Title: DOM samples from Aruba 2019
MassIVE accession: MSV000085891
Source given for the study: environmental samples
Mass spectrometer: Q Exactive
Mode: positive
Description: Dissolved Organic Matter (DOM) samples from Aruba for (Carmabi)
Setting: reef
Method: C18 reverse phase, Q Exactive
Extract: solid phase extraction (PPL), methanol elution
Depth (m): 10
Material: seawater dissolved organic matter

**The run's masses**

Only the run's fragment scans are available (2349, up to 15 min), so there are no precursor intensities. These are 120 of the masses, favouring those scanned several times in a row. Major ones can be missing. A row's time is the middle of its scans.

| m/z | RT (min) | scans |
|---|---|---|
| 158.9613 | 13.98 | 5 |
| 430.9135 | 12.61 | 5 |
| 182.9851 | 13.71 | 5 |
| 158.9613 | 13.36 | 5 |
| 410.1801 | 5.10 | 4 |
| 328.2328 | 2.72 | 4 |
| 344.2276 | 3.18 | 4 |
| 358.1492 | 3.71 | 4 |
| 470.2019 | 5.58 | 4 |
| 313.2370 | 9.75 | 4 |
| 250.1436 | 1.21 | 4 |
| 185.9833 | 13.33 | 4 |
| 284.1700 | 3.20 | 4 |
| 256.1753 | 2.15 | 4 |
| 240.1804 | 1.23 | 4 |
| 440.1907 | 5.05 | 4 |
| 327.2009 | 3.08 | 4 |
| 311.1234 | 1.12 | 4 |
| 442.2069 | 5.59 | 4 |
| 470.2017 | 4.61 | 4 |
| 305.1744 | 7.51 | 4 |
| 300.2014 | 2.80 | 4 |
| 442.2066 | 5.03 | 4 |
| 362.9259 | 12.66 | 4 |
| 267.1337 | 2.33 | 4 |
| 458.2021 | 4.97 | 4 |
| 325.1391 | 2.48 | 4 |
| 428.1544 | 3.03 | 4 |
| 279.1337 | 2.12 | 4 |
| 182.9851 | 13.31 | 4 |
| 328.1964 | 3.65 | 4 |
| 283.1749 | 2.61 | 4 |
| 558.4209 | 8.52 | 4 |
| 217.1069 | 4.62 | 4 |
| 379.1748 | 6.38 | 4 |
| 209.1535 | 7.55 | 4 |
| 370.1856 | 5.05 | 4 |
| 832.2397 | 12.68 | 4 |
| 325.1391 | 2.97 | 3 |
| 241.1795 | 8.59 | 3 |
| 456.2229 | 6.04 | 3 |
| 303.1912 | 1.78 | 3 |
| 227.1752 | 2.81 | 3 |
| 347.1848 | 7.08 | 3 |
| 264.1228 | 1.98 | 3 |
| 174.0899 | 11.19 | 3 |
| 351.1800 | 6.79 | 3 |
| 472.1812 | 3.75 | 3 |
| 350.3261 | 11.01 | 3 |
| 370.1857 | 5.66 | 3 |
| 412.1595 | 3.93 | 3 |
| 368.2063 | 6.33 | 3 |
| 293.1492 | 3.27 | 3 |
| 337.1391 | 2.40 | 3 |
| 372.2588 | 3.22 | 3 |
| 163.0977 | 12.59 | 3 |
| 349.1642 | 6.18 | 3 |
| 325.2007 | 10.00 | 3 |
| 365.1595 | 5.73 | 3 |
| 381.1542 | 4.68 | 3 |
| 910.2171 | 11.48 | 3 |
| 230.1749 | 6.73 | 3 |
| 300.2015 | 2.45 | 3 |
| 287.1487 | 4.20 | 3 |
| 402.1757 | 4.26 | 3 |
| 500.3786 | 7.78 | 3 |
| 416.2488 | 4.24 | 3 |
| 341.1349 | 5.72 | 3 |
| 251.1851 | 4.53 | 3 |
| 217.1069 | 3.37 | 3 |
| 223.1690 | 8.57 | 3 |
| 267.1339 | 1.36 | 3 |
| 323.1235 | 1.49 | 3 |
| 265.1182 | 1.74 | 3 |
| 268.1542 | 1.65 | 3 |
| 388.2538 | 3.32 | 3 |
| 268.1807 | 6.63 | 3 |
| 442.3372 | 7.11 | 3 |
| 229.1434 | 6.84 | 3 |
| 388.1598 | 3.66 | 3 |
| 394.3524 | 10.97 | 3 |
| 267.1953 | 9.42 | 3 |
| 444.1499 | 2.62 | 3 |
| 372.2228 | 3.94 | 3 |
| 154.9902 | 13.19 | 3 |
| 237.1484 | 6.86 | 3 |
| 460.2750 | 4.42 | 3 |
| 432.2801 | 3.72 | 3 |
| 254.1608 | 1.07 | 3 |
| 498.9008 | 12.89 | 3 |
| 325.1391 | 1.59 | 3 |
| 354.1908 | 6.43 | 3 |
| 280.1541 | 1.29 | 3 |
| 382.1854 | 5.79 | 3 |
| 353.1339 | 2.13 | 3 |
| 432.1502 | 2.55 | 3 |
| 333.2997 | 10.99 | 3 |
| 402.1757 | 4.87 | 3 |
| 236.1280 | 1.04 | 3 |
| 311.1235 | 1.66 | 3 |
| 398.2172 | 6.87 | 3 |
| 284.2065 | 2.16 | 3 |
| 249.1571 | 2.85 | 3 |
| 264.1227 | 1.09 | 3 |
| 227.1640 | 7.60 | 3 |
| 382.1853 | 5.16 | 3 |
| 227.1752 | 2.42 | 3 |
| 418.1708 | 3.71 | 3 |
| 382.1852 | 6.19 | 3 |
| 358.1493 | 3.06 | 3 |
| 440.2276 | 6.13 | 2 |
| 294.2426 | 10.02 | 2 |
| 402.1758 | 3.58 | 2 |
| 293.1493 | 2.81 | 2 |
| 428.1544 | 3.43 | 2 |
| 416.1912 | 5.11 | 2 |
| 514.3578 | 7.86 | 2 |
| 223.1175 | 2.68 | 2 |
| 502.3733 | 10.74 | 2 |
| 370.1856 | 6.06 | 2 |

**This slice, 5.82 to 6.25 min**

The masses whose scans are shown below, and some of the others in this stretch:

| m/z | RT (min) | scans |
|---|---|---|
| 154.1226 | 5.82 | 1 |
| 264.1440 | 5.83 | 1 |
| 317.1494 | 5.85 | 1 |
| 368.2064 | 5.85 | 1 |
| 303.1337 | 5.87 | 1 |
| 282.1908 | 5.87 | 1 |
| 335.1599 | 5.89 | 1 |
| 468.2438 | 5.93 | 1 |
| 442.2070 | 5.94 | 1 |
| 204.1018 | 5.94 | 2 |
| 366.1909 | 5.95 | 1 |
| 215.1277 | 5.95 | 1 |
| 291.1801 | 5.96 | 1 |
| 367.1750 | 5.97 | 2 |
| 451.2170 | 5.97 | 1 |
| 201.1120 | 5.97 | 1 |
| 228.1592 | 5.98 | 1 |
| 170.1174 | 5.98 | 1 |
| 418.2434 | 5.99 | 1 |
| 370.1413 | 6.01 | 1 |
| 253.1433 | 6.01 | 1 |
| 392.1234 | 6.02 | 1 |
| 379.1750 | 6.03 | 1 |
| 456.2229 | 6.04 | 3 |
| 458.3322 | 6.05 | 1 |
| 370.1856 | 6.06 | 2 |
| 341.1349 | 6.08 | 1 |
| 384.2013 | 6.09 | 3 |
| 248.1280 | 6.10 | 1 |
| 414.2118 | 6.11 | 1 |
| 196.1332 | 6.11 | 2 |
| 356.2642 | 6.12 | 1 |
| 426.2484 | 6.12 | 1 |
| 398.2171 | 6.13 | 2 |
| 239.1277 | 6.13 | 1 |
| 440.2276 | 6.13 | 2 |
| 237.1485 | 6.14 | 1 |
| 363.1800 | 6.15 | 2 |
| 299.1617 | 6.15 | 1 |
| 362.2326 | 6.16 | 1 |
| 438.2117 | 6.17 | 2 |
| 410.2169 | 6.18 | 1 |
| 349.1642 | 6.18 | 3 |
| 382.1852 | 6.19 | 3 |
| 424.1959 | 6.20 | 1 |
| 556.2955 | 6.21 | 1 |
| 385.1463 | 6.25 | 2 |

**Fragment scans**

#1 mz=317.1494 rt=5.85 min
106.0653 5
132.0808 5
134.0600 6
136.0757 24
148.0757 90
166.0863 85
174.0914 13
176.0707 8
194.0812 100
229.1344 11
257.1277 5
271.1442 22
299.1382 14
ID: Ion C17H21N2O4+, likely [M+H]+ of C17H20N2O4; structure open.
Peaks:
106.0653: C7H8N+
132.0808: C9H10N+ loss of C8H11NO4
134.0600: C8H8NO+ loss of C9H13NO3
136.0757: C8H10NO+ loss of C9H11NO3
148.0757: C9H10NO+ loss of C8H11NO3
166.0863: C9H12NO2+ loss of C8H9NO2
174.0914: C11H12NO+ loss of C6H9NO3
176.0707: C10H10NO2+ loss of C7H11NO2
194.0812: C10H12NO3+ loss of C7H9NO
229.1344: C14H17N2O+ loss of C3H4O3
271.1442: C16H19N2O2+ loss of CH2O2
Chance of each structure for C17H20N2O4 [M+H]+:
Cc1c(C=O)[nH]c(Cc2[nH]c(C=O)c(C)c2CCC(=O)O)c1C (in silico) 13%
Cc1c(C=O)[nH]c(Cc2[nH]c(C=O)c(CCC(=O)O)c2C)c1C (in silico) 3%
not listed 84%

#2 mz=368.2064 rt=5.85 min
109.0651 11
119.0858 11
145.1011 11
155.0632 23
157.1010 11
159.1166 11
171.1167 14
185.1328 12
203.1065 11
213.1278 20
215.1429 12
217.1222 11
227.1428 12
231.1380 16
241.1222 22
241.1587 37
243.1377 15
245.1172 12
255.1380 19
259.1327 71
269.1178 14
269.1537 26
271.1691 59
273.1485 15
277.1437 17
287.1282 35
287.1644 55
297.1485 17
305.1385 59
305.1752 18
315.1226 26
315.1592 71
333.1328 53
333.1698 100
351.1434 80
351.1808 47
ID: Ion C19H30NO6+, likely [M+NH4]+ of C19H26O6; structure open.
Peaks:
109.0651: C7H9O+
119.0858: C9H11+
145.1011: C11H13+
157.1010: C12H13+
159.1166: C12H15+
171.1167: C13H15+ loss of C6H15NO6
185.1328: C14H17+ loss of C5H13NO6
203.1065: C13H15O2+ loss of C6H15NO4
215.1429: C15H19O+ loss of C4H11NO5
217.1222: C14H17O2+ loss of C5H13NO4
227.1428: C16H19O+
231.1380: C15H19O2+ loss of C4H11NO4
241.1222: C16H17O2+
241.1587: C17H21O+
243.1377: C16H19O2+
255.1380: C17H19O2+
259.1327: C16H19O3+
269.1178: C17H17O3+
269.1537: C18H21O2+
271.1691: C18H23O2+
273.1485: C17H21O3+
277.1437: C16H21O4+ loss of C3H9NO2
287.1282: C17H19O4+
287.1644: C18H23O3+
297.1485: C19H21O3+
305.1385: C17H21O5+
305.1752: C18H25O4+ loss of CH5NO2
315.1592: C19H23O4+ loss of 2 H2O + NH3
333.1698: C19H25O5+ loss of H2O + NH3
351.1808: C19H27O6+ loss of NH3

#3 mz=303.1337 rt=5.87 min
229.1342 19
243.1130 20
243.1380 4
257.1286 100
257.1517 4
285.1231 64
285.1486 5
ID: Ion formula C16H19N2O4+; adduct and structure open.
Peaks:
229.1342: C14H17N2O+ loss of C2H2O3
243.1130: C14H15N2O2+ loss of C2H4O2
257.1286: C15H17N2O2+ loss of CH2O2
285.1231: C16H17N2O3+ loss of H2O

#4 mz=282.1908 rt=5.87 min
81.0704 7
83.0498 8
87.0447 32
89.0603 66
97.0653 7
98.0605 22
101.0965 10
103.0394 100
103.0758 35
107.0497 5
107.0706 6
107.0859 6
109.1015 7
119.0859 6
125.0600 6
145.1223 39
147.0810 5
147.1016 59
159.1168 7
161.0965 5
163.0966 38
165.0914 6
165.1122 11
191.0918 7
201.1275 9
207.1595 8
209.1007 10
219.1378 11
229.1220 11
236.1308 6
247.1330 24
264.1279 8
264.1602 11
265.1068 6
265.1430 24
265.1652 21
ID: Ion formula C12H28NO6+; adduct and structure open. Class: Carboxylic acids and derivatives.
Peaks:
81.0704: C6H9+
83.0498: C5H7O+
87.0447: C4H7O2+
89.0603: C4H9O2+ loss of C8H19NO4
97.0653: C6H9O+
101.0965: C6H13O+ loss of C6H15NO5
103.0394: C4H7O3+
103.0758: C5H11O2+ loss of C7H17NO4
107.0497: C7H7O+
107.0706: C4H11O3+ loss of C8H17NO3
107.0859: C8H11+
109.1015: C8H13+
119.0859: C9H11+
125.0600: C7H9O2+
145.1223: C8H17O2+ loss of C4H11NO4
147.0810: C10H11O+
147.1016: C7H15O3+ loss of C5H13NO3
163.0966: C7H15O4+ loss of C5H13NO2
165.0914: C10H13O2+
165.1122: C7H17O4+ loss of C5H11NO2
207.1595: C10H23O4+ loss of C2H5NO2
265.1652: C12H25O6+ loss of NH3

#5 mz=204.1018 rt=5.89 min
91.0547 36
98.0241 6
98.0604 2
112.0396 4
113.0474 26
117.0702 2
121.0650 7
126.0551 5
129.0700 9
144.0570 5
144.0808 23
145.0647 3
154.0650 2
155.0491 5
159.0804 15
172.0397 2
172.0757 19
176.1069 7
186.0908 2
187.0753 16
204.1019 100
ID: Ion formula C12H14NO2+; adduct and structure open.
Peaks:
91.0547: C7H7+ loss of C5H7NO2
98.0241: C4H4NO2+ loss of C8H10
98.0604: C5H8NO+ loss of C7H6O
112.0396: C5H6NO2+ loss of C7H8
117.0702: C9H9+ loss of C3H5NO2
121.0650: C8H9O+ loss of C4H5NO
126.0551: C6H8NO2+ loss of C6H6
129.0700: C10H9+ loss of C2H5NO2
144.0570: C10H8O+•
144.0808: C10H10N+ loss of C2H4O2
145.0647: C10H9O+ loss of C2H5NO
154.0650: C11H8N+
155.0491: C11H7O+
159.0804: C11H11O+ loss of CH3NO
172.0757: C11H10NO+ loss of CH4O
176.1069: C11H14NO+ loss of CO
186.0908: C12H12NO+ loss of H2O
187.0753: C12H11O2+ loss of NH3
204.1019: C12H14NO2+ precursor

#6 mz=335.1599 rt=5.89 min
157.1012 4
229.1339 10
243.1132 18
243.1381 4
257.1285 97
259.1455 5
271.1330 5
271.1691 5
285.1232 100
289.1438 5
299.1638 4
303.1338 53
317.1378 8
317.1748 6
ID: Ion C17H23N2O5+, likely [M+H]+ of C17H22N2O5; structure open.
Peaks:
157.1012: C12H13+ loss of C5H10N2O5
229.1339: C14H17N2O+ loss of C3H6O4
243.1132: C14H15N2O2+ loss of C3H8O3
243.1381: C16H19O2+ loss of CH4N2O3
257.1285: C15H17N2O2+ loss of C2H6O3
259.1455: C15H19N2O2+ loss of C2H4O3
285.1232: C16H17N2O3+
303.1338: C16H19N2O4+ loss of CH4O

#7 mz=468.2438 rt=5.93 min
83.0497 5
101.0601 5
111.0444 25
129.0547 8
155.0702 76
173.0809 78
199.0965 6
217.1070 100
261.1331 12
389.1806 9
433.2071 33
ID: Ion C20H38NO11+, likely [M+NH4]+ of C20H34O11; structure open. Class: Carboxylic acids and derivatives.
Peaks:
83.0497: C5H7O+
101.0601: C5H9O2+
111.0444: C6H7O2+
129.0547: C6H9O3+
155.0702: C8H11O3+
173.0809: C8H13O4+
199.0965: C10H15O4+
217.1070: C10H17O5+
261.1331: C12H21O6+
389.1806: C18H29O9+
433.2071: C20H33O10+ loss of H2O + NH3
Chance of each structure for C20H34O11 [M+NH4]+:
O=C(O)CCCCC(=O)OCCOCCOCCOCCOC(=O)CCCCC(=O)O 7%
O=C(CCCCC(=O)OCCOCCOC(=O)CCCCC(=O)OCCO)OCCO (in silico) 5%
not listed 88%

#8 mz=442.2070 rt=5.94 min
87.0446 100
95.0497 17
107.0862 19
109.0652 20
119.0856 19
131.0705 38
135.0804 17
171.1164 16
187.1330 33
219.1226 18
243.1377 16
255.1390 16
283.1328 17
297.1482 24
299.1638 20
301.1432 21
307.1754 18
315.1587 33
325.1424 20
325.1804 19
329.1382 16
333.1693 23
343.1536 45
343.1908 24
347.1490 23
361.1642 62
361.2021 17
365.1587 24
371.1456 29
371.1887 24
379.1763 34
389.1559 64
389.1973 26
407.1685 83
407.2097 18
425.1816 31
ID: Ion C21H32NO9+, likely [M+NH4]+ of C21H28O9; structure open.
Peaks:
87.0446: C4H7O2+
95.0497: C6H7O+
107.0862: C8H11+
109.0652: C7H9O+
119.0856: C9H11+
131.0705: C6H11O3+
135.0804: C9H11O+
171.1164: C13H15+
187.1330: C10H19O3+
219.1226: C10H19O5+
243.1377: C16H19O2+ loss of C5H13NO7
283.1328: C18H19O3+
297.1482: C19H21O3+
299.1638: C19H23O3+
301.1432: C18H21O4+
307.1754: C14H27O7+ loss of C7H5NO2
315.1587: C19H23O4+
329.1382: C19H21O5+
333.1693: C19H25O5+ loss of C2H7NO4
343.1536: C20H23O5+
347.1490: C19H23O6+
361.1642: C20H25O6+
379.1763: C20H27O7+ loss of CH5NO2
425.1816: C21H29O9+ loss of NH3

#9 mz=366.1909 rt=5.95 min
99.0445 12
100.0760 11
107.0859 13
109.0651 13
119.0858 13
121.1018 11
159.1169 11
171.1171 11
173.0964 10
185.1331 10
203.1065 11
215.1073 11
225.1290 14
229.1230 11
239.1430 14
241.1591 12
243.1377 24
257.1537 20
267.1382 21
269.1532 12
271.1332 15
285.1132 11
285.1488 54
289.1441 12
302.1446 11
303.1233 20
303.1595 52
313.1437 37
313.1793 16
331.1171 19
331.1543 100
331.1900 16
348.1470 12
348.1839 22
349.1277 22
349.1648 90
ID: Ion formula C19H28NO6+; adduct and structure open.
Peaks:
99.0445: C5H7O2+
107.0859: C8H11+
109.0651: C7H9O+
119.0858: C9H11+
121.1018: C9H13+
159.1169: C12H15+
171.1171: C13H15+ loss of C6H13NO6
173.0964: C12H13O+ loss of C7H15NO5
185.1331: C14H17+ loss of C5H11NO6
203.1065: C13H15O2+ loss of C6H13NO4
215.1073: C14H15O2+ loss of C5H13NO4
229.1230: C15H17O2+ loss of C4H11NO4
239.1430: C17H19O+
241.1591: C17H21O+ loss of C2H7NO5
243.1377: C16H19O2+ loss of C3H9NO4
257.1537: C17H21O2+ loss of C2H7NO4
267.1382: C18H19O2+
269.1532: C18H21O2+
271.1332: C17H19O3+
285.1132: C17H17O4+
285.1488: C18H21O3+
289.1441: C17H21O4+ loss of C2H7NO2
303.1233: C17H19O5+
303.1595: C18H23O4+ loss of CH5NO2
313.1437: C19H21O4+ loss of 2 H2O + NH3
331.1543: C19H23O5+ loss of H2O + NH3
349.1648: C19H25O6+ loss of NH3

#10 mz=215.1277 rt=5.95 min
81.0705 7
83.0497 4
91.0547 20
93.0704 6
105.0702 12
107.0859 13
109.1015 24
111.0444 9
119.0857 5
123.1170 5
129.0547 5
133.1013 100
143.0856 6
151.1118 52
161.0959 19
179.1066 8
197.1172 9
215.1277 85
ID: C11H18O4, [M+H]+: 2-Undecenedioic acid or an isomer (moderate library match). O=C(O)C=CCCCCCCCC(=O)O. Class: Lipids and lipid-like molecules / Fatty Acyls.
Peaks:
81.0705: C6H9+ loss of C5H10O4
83.0497: C5H7O+ loss of C6H12O3
91.0547: C7H7+
93.0704: C7H9+ loss of C4H10O4
105.0702: C8H9+
107.0859: C8H11+ loss of C3H8O4
109.1015: C8H13+ loss of C3H6O4
123.1170: C9H15+ loss of C2H4O4
133.1013: C10H13+
151.1118: C10H15O+ loss of CH2O2 + H2O
215.1277: C11H19O4+ precursor

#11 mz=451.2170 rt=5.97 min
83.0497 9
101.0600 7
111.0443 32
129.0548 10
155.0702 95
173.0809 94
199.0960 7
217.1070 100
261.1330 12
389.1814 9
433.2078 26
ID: Appears at about the same time as scan 7, and together they fit one molecule, C20H34O11, as [M+NH4]+ there and [M+H]+ here. That would make the ion C20H35O11+.
Peaks:
83.0497: C5H7O+
101.0600: C5H9O2+
111.0443: C6H7O2+
129.0548: C6H9O3+
155.0702: C8H11O3+
173.0809: C8H13O4+
199.0960: C10H15O4+
217.1070: C10H17O5+
261.1330: C12H21O6+ loss of C8H14O5
389.1814: C18H29O9+ loss of C2H6O2
433.2078: C20H33O10+ loss of H2O
Chance of each structure for C20H34O11 [M+H]+:
O=C(O)CCCCC(=O)OCCOCCOC(=O)CCCCC(=O)OCCOCCO (in silico) 8%
O=C(CCCCC(=O)OCCOCCOC(=O)CCCCC(=O)OCCO)OCCO (in silico) 6%
not listed 86%

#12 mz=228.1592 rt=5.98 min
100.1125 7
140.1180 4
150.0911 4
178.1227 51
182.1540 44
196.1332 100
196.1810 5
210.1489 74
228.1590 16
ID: Ion formula C12H22NO3+; adduct and structure open.
Peaks:
100.1125: C6H14N+ loss of C6H8O3
150.0911: C9H12NO+
178.1227: C11H16NO+
182.1540: C11H20NO+ loss of CH2O2
196.1332: C11H18NO2+ loss of CH4O
210.1489: C12H20NO2+ loss of H2O
228.1590: C12H22NO3+ precursor

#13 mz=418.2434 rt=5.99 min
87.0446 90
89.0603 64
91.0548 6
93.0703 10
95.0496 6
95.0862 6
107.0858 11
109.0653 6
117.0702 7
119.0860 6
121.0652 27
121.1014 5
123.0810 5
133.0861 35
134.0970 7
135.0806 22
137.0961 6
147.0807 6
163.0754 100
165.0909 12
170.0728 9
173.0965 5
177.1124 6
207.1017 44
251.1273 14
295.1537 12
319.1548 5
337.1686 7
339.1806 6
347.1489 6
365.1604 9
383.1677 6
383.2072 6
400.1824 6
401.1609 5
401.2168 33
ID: Ion C20H36NO8+, likely [M+NH4]+ of C20H32O8; structure open.
Peaks:
87.0446: C4H7O2+
89.0603: C4H9O2+
91.0548: C7H7+
93.0703: C7H9+
95.0496: C6H7O+
95.0862: C7H11+
107.0858: C8H11+
109.0653: C7H9O+
117.0702: C9H9+
119.0860: C9H11+
121.0652: C8H9O+
121.1014: C9H13+
123.0810: C8H11O+
133.0861: C6H13O3+
135.0806: C9H11O+
137.0961: C9H13O+
147.0807: C10H11O+
163.0754: C10H11O2+
165.0909: C10H13O2+
173.0965: C12H13O+
177.1124: C8H17O4+
207.1017: C12H15O3+
319.1548: C18H23O5+
339.1806: C18H27O6+
383.2072: C20H31O7+ loss of H2O + NH3
401.2168: C20H33O8+ loss of NH3

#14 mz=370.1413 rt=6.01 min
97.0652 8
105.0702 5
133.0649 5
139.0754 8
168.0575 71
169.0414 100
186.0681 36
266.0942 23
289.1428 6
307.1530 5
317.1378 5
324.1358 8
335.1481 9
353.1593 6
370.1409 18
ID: Ion formula C18H25ClNO5+; adduct and structure open.
Peaks:
97.0652: C6H9O+
105.0702: C8H9+
133.0649: C9H9O+
139.0754: C8H11O2+
168.0575: C9H11ClN+
169.0414: C9H10ClO+
186.0681: C9H13ClNO+ loss of C9H12O4
266.0942: C14H17ClNO2+ loss of C4H8O3
324.1358: C17H23ClNO3+ loss of CH2O2
370.1409: C18H25ClNO5+ precursor

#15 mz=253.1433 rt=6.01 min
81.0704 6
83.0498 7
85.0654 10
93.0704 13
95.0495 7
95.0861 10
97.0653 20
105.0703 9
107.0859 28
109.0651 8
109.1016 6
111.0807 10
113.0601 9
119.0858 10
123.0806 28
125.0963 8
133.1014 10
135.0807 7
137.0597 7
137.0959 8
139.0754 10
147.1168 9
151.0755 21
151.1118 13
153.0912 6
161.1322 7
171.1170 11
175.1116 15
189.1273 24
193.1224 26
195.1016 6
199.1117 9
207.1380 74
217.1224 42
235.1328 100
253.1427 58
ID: Ion C14H21O4+, likely [M+H]+ of C14H20O4; structure open.
Peaks:
81.0704: C6H9+ loss of C8H12O4
83.0498: C5H7O+ loss of C9H14O3
85.0654: C5H9O+ loss of C9H12O3
93.0704: C7H9+ loss of C7H12O4
95.0495: C6H7O+ loss of C8H14O3
95.0861: C7H11+ loss of C7H10O4
97.0653: C6H9O+ loss of C8H12O3
105.0703: C8H9+ loss of C6H12O4
107.0859: C8H11+ loss of C6H10O4
109.0651: C7H9O+ loss of C7H12O3
109.1016: C8H13+ loss of C6H8O4
111.0807: C7H11O+ loss of C7H10O3
113.0601: C6H9O2+ loss of C8H12O2
119.0858: C9H11+ loss of C5H10O4
123.0806: C8H11O+ loss of C6H10O3
125.0963: C8H13O+ loss of C6H8O3
133.1014: C10H13+ loss of C4H8O4
135.0807: C9H11O+ loss of C5H10O3
137.0597: C8H9O2+ loss of C6H12O2
137.0959: C9H13O+ loss of C5H8O3
139.0754: C8H11O2+ loss of C6H10O2
147.1168: C11H15+ loss of C3H6O4
151.0755: C9H11O2+ loss of C5H10O2
151.1118: C10H15O+ loss of C4H6O3
153.0912: C9H13O2+ loss of C5H8O2
161.1322: C12H17+ loss of C2H4O4
171.1170: C13H15+
175.1116: C12H15O+ loss of C2H6O3
189.1273: C13H17O+ loss of CH2O2 + H2O
193.1224: C12H17O2+ loss of C2H4O2
195.1016: C11H15O3+ loss of C3H6O
199.1117: C14H15O+ loss of 3 H2O
207.1380: C13H19O2+ loss of CH2O2
217.1224: C14H17O2+ loss of 2 H2O
235.1328: C14H19O3+ loss of H2O
253.1427: C14H21O4+ precursor

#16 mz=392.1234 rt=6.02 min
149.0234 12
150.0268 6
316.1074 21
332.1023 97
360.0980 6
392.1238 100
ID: Ion formula C18H24ClNNaO5+; adduct and structure open. This ion alone may not settle the call.
Peaks:
149.0234: C8H5O3+
316.1074: C16H20ClNNaO2+ loss of C2H4O3
332.1023: C16H20ClNNaO3+ loss of C2H4O2
360.0980: C17H20ClNNaO4+ loss of CH4O
392.1238: C18H24ClNNaO5+ precursor

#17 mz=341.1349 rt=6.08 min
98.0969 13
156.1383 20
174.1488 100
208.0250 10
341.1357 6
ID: Ion C16H25N2O2S2+, likely [M+H]+ of C16H24N2O2S2; structure open.
Peaks:
98.0969: C6H12N+
156.1383: C9H18NO+ loss of C7H7NOS2
174.1488: C9H20NO2+ loss of C7H5NS2
208.0250: C10H10NS2+ loss of C6H15NO2
341.1357: C16H25N2O2S2+ precursor

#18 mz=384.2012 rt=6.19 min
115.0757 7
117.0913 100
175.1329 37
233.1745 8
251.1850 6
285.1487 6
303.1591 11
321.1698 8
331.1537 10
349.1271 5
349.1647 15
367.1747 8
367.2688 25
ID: Ion C19H30NO7+, likely [M+NH4]+ of C19H26O7; structure open.
Peaks:
115.0757: C6H11O2+
117.0913: C6H13O2+
175.1329: C9H19O3+
233.1745: C12H25O4+ loss of C7H5NO3
285.1487: C18H21O3+
303.1591: C18H23O4+
321.1698: C18H25O5+ loss of CH5NO2
331.1537: C19H23O5+ loss of 2 H2O + NH3
349.1647: C19H25O6+ loss of H2O + NH3
367.1747: C19H27O7+ loss of NH3

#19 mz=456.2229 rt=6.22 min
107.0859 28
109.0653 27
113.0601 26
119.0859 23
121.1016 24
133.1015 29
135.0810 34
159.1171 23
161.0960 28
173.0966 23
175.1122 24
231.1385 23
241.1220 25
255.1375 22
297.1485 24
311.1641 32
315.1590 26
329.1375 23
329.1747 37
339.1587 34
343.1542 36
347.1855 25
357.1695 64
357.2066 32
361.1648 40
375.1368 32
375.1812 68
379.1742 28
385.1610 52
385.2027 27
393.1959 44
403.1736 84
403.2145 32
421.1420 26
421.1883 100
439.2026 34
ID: Ion C22H34NO9+, likely [M+NH4]+ of C22H30O9; structure open.
Peaks:
107.0859: C8H11+
109.0653: C7H9O+
113.0601: C6H9O2+
119.0859: C9H11+
121.1016: C9H13+
133.1015: C10H13+
135.0810: C9H11O+
159.1171: C12H15+
161.0960: C11H13O+
173.0966: C12H13O+
175.1122: C12H15O+
231.1385: C15H19O2+
241.1220: C16H17O2+
297.1485: C19H21O3+
311.1641: C20H23O3+
315.1590: C19H23O4+
329.1747: C20H25O4+
339.1587: C21H23O4+
343.1542: C20H23O5+
347.1855: C20H27O5+ loss of C2H7NO4
357.1695: C21H25O5+
361.1648: C20H25O6+
375.1812: C21H27O6+

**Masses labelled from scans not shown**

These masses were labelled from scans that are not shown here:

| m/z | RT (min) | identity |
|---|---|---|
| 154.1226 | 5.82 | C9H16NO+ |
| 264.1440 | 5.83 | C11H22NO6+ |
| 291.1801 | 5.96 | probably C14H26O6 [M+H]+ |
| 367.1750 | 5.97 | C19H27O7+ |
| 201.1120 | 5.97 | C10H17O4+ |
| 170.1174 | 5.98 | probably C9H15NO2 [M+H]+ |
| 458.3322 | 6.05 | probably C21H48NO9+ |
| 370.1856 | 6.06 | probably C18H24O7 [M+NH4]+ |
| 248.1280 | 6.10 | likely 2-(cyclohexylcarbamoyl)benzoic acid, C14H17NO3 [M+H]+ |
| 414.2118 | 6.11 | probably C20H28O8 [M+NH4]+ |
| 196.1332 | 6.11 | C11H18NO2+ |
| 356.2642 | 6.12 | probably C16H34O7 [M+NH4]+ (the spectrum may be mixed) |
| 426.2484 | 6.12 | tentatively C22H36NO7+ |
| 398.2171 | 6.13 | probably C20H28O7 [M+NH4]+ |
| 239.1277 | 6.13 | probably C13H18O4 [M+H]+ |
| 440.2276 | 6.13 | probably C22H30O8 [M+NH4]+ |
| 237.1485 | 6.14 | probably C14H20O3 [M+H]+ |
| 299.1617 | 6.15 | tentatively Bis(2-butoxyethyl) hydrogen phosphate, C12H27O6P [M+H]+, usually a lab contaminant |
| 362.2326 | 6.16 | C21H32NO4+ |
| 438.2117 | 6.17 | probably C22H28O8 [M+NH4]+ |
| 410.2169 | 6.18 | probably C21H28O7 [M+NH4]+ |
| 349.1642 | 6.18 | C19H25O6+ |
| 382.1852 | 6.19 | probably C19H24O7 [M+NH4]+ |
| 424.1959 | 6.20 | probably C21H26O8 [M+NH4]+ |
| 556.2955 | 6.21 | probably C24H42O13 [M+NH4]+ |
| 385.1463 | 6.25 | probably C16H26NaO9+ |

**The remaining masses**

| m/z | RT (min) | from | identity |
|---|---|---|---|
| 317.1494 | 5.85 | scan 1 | probably C17H20N2O4 [M+H]+ |
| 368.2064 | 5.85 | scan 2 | probably C19H26O6 [M+NH4]+ |
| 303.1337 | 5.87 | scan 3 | C16H19N2O4+ |
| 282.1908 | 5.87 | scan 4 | C12H28NO6+ |
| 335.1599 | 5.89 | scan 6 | probably C17H22N2O5 [M+H]+ |
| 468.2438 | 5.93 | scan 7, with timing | probably [M+NH4]+ of the molecule that gives 451.2170 (C20H34O11) |
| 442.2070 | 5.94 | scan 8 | probably C21H28O9 [M+NH4]+ |
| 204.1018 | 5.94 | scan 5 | C12H14NO2+ |
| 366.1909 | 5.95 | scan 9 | C19H28NO6+ |
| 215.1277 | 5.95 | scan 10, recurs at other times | tentatively 2-Undecenedioic acid or an isomer, C11H18O4 [M+H]+ (perhaps background, or a peak's tail) |
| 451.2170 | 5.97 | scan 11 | probably C20H34O11 [M+H]+ |
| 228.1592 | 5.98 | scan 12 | C12H22NO3+ |
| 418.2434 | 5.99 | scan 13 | probably C20H32O8 [M+NH4]+ |
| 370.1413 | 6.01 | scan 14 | C18H25ClNO5+ |
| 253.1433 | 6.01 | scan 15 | probably C14H20O4 [M+H]+ |
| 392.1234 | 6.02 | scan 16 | probably C18H24ClNNaO5+ |
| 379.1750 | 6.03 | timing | probably [M+H-H2O]+ of the molecule that gives 414.2118 (C20H28O8) |
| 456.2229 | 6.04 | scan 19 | probably C22H30O9 [M+NH4]+ |
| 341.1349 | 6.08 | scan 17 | probably C16H24N2O2S2 [M+H]+ |
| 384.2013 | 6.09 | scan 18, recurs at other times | probably C19H26O7 [M+NH4]+ (perhaps background, or a peak's tail) |
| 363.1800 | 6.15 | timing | probably [M+H-H2O]+ of the molecule that gives 398.2171 (C20H28O7) |

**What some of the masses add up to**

- At 5.97 min, 2 masses probably come from one molecule, C20H34O11: 451.2170 [M+H]+ and 468.2438 [M+NH4]+.
- At 6.11 min, 2 masses probably come from one molecule, C20H28O8: 414.2118 [M+NH4]+ and 379.1750 [M+H-H2O]+.
- At 6.13 min, 2 masses probably come from one molecule, C20H28O7: 398.2171 [M+NH4]+ and 363.1800 [M+H-H2O]+.